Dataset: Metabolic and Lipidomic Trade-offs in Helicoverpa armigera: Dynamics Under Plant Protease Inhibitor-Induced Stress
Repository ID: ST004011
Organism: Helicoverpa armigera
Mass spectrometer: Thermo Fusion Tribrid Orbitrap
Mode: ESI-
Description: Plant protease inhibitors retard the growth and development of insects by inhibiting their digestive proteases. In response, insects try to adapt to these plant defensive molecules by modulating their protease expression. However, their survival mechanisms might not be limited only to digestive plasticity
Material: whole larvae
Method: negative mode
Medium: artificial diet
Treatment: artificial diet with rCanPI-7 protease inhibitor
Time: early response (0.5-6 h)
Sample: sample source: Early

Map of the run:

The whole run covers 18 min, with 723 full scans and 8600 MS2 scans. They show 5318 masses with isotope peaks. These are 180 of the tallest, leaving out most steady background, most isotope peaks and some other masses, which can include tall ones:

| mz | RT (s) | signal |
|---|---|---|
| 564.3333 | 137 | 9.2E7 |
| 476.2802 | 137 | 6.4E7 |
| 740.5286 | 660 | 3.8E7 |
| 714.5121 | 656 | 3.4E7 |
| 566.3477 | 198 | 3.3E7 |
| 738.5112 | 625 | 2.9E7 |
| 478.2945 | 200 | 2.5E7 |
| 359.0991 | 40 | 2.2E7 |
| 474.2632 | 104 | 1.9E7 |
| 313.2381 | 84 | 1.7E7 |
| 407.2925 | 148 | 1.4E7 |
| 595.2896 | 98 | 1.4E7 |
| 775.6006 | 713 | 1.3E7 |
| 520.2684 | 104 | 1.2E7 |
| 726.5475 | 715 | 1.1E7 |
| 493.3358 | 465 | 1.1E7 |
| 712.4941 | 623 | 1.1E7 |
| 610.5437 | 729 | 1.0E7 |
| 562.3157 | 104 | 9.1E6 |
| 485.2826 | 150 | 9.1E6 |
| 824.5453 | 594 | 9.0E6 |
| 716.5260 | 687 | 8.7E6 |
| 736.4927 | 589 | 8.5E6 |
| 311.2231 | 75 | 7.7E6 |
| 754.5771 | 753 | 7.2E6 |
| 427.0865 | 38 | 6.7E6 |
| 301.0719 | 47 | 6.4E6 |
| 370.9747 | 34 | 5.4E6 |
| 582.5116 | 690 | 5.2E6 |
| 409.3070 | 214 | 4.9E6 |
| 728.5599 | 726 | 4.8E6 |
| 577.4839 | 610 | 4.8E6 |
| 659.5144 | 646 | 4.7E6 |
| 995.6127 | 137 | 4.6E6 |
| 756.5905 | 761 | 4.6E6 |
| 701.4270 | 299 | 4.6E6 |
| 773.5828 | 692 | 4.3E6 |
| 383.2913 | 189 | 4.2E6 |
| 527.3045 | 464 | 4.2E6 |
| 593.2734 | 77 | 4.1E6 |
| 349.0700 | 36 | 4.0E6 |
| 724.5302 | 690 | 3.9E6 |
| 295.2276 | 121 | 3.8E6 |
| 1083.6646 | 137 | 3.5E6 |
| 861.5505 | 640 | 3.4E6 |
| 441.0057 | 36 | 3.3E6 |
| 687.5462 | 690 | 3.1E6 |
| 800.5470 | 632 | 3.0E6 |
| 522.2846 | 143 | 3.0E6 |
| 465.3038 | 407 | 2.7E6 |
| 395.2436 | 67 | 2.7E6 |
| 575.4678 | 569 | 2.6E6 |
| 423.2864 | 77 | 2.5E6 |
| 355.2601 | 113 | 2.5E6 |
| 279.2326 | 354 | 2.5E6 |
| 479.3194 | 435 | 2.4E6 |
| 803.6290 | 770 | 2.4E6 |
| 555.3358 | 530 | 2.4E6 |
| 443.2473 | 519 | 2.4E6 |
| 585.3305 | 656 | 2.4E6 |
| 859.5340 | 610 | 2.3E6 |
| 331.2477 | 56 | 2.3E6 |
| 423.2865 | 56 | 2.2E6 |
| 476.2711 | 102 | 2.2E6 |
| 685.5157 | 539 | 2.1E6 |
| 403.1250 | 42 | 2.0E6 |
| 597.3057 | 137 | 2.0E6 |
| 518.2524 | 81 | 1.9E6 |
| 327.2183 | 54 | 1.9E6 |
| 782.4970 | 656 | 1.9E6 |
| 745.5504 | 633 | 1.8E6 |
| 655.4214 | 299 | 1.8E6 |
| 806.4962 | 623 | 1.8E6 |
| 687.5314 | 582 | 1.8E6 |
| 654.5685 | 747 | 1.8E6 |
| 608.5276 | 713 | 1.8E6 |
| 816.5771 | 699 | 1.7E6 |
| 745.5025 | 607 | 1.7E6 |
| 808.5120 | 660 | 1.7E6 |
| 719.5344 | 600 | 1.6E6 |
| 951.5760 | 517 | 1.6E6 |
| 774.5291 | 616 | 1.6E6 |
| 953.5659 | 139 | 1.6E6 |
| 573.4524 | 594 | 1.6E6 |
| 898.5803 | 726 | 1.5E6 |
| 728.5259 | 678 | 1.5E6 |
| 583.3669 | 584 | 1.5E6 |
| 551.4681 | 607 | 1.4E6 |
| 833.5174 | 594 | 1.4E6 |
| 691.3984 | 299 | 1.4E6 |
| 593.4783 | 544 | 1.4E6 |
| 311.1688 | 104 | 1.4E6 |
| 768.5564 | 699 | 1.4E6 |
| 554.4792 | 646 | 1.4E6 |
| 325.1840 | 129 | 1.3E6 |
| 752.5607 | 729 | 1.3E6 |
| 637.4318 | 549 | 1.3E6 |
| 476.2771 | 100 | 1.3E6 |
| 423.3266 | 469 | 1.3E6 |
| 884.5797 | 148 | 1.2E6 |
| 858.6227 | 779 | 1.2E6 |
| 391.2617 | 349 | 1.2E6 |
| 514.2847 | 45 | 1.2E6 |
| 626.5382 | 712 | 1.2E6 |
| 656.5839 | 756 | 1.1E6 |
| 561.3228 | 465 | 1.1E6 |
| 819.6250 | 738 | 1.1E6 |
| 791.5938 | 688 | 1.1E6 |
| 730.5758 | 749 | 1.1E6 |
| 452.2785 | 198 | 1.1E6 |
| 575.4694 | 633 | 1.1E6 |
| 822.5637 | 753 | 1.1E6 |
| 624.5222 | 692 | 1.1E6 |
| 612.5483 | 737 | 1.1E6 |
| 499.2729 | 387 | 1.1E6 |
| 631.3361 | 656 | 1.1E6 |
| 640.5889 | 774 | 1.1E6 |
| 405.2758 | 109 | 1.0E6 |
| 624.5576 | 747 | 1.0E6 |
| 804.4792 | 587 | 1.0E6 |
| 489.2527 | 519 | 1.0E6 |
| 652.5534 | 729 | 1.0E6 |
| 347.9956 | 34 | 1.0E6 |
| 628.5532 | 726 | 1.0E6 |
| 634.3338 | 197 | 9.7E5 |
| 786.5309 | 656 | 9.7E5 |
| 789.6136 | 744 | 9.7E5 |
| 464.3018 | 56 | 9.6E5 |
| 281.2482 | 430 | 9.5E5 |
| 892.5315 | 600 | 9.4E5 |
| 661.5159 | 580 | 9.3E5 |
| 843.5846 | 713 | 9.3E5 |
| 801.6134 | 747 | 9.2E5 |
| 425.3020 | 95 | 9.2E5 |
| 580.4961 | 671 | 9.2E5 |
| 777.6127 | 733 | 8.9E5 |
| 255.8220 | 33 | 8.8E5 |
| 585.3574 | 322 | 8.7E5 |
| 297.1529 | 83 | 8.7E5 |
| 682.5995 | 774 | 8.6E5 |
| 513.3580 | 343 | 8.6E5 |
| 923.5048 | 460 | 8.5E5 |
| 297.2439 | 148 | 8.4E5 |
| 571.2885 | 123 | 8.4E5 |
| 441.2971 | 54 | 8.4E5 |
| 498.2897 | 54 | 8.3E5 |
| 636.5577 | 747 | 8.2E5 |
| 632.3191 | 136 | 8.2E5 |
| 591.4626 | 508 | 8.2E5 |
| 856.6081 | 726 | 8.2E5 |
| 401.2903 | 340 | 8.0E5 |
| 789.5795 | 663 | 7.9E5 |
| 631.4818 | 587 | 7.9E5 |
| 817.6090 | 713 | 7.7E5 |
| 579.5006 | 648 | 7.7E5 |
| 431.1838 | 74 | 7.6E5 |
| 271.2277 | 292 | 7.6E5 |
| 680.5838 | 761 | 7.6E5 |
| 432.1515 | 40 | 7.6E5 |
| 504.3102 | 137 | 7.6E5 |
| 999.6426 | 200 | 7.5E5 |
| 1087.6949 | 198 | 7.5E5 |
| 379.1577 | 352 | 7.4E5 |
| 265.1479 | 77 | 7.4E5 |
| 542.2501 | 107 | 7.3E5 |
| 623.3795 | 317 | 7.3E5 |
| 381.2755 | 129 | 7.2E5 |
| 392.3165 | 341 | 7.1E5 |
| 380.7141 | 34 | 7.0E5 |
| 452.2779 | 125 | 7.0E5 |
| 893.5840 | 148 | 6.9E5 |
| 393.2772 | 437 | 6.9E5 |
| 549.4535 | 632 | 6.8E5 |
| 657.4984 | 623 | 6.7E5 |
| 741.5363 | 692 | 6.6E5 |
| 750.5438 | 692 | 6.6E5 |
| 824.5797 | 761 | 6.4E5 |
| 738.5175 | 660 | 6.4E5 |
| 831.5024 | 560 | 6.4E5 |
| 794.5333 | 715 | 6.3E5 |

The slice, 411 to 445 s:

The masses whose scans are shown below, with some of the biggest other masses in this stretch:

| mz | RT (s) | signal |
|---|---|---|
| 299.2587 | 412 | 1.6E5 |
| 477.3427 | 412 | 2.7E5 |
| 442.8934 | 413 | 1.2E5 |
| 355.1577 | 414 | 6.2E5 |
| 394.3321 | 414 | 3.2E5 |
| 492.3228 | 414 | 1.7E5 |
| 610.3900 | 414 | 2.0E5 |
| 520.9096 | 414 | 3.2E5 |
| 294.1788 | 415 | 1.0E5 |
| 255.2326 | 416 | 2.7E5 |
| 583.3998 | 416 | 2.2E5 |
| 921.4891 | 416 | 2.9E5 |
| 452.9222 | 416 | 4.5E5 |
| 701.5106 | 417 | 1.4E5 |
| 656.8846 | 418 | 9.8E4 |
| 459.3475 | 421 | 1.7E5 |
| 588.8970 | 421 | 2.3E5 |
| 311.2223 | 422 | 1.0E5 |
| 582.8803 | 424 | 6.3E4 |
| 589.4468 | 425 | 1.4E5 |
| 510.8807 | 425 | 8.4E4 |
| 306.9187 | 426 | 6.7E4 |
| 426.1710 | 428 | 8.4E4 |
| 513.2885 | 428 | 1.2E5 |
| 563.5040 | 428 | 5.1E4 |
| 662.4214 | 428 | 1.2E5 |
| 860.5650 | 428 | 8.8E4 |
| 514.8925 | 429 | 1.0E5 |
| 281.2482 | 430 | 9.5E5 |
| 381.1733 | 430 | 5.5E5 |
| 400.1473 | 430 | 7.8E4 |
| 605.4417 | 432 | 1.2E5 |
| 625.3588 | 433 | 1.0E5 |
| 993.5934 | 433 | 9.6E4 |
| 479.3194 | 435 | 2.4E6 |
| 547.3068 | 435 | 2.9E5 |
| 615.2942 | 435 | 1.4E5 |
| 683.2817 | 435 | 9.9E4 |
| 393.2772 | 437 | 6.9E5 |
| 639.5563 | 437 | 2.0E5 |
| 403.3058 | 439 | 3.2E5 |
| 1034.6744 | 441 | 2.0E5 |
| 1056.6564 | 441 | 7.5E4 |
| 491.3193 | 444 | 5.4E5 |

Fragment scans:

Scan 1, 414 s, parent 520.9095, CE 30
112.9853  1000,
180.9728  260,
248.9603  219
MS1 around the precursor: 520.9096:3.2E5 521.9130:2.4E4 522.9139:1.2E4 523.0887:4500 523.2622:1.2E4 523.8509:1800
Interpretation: Reads as inorganic or metal-containing ion. Confidence 0.80.

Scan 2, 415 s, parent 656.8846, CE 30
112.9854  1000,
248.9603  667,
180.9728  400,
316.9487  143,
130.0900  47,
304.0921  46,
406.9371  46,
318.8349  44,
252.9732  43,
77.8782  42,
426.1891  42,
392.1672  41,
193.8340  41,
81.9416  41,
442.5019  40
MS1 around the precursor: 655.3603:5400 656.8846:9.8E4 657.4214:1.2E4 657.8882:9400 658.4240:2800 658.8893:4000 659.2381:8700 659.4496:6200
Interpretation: Reads as inorganic or metal-containing ion. Confidence 0.80.

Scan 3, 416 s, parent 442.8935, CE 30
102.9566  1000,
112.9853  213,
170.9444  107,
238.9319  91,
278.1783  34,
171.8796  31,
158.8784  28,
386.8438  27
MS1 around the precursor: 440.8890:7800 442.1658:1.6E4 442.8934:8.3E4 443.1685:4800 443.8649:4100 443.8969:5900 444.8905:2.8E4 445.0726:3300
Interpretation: Reads as inorganic or metal-containing ion. Confidence 0.80.

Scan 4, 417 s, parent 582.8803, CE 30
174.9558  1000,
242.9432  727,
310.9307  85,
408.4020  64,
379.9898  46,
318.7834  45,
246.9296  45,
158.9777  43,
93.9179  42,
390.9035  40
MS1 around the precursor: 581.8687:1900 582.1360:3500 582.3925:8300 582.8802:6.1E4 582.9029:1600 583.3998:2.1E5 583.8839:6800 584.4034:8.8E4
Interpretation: Reads as inorganic or metal-containing ion. Confidence 0.80. The spectrum may be mixed.

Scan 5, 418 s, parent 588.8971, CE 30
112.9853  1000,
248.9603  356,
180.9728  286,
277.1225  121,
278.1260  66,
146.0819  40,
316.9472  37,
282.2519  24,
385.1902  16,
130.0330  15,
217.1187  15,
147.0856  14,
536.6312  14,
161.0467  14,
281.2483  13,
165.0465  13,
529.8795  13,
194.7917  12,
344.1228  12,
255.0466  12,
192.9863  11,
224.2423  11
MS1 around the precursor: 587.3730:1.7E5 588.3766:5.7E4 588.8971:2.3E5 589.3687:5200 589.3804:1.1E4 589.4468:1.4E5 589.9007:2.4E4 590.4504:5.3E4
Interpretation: Reads as inorganic or metal-containing ion. Confidence 0.80.

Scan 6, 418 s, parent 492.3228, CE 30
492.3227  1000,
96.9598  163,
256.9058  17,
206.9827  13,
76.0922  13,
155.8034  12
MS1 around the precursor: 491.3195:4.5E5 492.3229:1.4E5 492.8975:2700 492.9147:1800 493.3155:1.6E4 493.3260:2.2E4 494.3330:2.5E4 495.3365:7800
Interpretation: [M-H]- of C29H48O4S; probably CCC(C=CC(C)C1CCC2C3CC=C4CC(OS(=O)(=O)O)CCC4(C)C3CCC12C)C(C)C or a near isomer. What was isolated is the M+1 isotope of that ion. Confidence 0.71.

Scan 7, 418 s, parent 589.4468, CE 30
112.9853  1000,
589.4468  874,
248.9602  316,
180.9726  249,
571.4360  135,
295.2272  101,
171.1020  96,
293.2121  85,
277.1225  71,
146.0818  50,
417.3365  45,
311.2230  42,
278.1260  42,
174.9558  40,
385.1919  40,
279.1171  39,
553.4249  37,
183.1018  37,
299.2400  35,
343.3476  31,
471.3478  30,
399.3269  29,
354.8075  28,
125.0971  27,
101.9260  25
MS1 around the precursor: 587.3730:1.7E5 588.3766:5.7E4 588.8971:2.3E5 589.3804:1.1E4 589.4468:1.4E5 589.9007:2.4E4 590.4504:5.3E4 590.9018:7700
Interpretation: Best ion formula, uncertain: C36H61O6-. Another ion of the same compound would help confirm this. Some main peaks are unassigned, so the spectrum may be mixed. The spectrum may be mixed.

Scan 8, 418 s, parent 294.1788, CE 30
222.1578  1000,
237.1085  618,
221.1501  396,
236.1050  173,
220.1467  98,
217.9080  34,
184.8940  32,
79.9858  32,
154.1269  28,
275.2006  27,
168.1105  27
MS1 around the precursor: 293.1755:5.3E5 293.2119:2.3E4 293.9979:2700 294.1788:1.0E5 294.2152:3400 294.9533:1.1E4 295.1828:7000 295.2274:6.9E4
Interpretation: Composition C17H25O4-; not identified further. What was isolated is the M+1 isotope of that ion.

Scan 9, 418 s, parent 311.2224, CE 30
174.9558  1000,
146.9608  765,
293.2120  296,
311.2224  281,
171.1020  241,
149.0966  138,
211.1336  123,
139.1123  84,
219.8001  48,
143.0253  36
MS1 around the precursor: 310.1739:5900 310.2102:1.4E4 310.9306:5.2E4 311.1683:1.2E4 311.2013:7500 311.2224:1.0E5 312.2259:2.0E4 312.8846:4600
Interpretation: Best ion formula, uncertain: C18H31O4-. Some main peaks are unassigned, so the spectrum may be mixed.

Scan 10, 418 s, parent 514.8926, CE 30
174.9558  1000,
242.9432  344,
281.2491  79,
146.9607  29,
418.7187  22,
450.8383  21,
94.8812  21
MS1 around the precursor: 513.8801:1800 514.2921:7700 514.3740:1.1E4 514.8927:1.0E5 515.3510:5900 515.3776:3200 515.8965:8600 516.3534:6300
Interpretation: Reads as inorganic or metal-containing ion. This scan alone may not settle the call. Confidence 0.78.

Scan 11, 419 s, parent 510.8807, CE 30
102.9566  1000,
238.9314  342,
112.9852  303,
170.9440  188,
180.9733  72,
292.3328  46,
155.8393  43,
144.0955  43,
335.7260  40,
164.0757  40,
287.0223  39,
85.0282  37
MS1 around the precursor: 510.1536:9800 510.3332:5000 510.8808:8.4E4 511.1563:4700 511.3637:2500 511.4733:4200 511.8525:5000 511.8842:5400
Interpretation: Reads as inorganic or metal-containing ion. Confidence 0.80.

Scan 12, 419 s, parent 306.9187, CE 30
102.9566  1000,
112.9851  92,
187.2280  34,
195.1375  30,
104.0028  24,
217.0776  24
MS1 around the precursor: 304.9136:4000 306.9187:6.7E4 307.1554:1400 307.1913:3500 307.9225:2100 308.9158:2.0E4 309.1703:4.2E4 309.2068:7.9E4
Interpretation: Probably not a sample metabolite as such: salt cluster ion, C4O4ClF6Na2-. Confidence 0.94.

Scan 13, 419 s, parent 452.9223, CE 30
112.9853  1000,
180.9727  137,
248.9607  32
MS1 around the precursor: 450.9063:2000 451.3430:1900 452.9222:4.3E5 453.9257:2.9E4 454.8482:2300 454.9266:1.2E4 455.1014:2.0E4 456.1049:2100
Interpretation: Probably not a sample metabolite as such: salt cluster ion, C7H7O14Na6-. Confidence 0.96.

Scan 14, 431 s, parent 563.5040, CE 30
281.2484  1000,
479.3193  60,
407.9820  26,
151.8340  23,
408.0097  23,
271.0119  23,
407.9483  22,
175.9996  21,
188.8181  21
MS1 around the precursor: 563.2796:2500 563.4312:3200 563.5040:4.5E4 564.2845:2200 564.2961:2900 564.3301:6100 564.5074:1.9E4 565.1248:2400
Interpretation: Composition C36H67O4-; not identified further. Confidence 0.95.
Fragment ions: 281.2484 C18H33O2-

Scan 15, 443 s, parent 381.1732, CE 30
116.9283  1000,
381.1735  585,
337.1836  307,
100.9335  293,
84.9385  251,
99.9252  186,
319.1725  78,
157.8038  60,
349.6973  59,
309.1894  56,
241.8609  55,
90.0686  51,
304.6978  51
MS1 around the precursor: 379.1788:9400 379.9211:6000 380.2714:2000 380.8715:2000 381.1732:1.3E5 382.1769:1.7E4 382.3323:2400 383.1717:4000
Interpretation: Probably not a sample metabolite as such: chromium adduct ion, CrC18H33O5-. Confidence 0.50.

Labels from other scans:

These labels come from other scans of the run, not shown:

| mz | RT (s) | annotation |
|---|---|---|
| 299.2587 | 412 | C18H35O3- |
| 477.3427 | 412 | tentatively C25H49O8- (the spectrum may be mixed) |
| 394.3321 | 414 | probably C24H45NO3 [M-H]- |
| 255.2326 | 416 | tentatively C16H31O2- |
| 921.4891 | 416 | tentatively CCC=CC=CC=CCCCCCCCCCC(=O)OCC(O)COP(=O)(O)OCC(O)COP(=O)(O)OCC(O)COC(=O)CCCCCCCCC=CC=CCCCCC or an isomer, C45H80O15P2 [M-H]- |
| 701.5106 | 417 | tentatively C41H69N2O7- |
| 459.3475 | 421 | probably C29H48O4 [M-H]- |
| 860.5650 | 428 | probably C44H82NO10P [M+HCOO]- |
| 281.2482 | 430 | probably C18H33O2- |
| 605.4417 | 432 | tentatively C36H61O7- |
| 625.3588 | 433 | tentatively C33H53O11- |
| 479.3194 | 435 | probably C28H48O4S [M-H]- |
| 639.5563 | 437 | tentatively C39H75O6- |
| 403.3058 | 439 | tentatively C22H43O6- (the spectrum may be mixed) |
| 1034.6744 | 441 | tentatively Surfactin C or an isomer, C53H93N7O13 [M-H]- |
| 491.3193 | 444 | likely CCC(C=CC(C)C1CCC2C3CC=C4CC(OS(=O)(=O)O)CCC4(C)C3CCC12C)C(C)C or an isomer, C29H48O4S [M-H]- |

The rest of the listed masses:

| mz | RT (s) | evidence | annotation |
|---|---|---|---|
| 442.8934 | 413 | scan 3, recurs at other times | probably an inorganic or metal-containing ion (perhaps background, or a peak's tail) |
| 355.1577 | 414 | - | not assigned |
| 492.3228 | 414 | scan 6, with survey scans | probably an isotope peak of 491.3195 |
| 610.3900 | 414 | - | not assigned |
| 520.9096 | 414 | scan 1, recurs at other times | probably an inorganic or metal-containing ion (perhaps background, or a peak's tail) |
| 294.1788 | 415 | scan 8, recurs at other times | perhaps an isotope peak of C17H25O4- (perhaps background, or a peak's tail) |
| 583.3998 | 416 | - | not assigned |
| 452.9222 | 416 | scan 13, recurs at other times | probably a salt cluster ion (perhaps background, or a peak's tail) |
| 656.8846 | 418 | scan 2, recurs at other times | probably an inorganic or metal-containing ion (perhaps background, or a peak's tail) |
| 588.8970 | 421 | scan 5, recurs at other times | probably an inorganic or metal-containing ion (perhaps background, or a peak's tail) |
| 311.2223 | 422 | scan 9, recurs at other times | tentatively C18H31O4- (the spectrum may be mixed) (perhaps background, or a peak's tail) |
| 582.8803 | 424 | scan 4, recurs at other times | probably an inorganic or metal-containing ion (perhaps background, or a peak's tail) |
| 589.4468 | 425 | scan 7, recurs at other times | tentatively C36H61O6- (the spectrum may be mixed) (perhaps background, or a peak's tail) |
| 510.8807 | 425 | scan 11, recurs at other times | probably an inorganic or metal-containing ion (perhaps background, or a peak's tail) |
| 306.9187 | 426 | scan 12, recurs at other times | probably a salt cluster ion (perhaps background, or a peak's tail) |
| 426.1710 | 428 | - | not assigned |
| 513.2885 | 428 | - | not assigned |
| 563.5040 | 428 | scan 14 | C36H67O4- |
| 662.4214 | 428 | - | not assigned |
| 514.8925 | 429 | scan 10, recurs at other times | probably an inorganic or metal-containing ion (perhaps background, or a peak's tail) |
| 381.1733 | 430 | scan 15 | probably a chromium adduct ion |
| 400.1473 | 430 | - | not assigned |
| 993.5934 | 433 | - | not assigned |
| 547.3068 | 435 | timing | probably [M-H+HCOONa]- of the molecule that gives 479.3194 (C28H48O4S) |
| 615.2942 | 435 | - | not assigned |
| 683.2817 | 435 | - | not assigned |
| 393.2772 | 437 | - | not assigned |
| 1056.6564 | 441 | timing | probably [M+Na-2H]- of the molecule that gives 1034.6744 (tentatively Surfactin C or an isomer) |

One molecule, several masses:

- At 435 s, 2 masses probably come from one molecule, C28H48O4S: 479.3194 [M-H]- and 547.3068 [M-H+HCOONa]-.
- At 441 s, 2 masses probably come from one molecule, tentatively Surfactin C or an isomer (C53H93N7O13): 1034.6744 [M-H]- and 1056.6564 [M+Na-2H]-.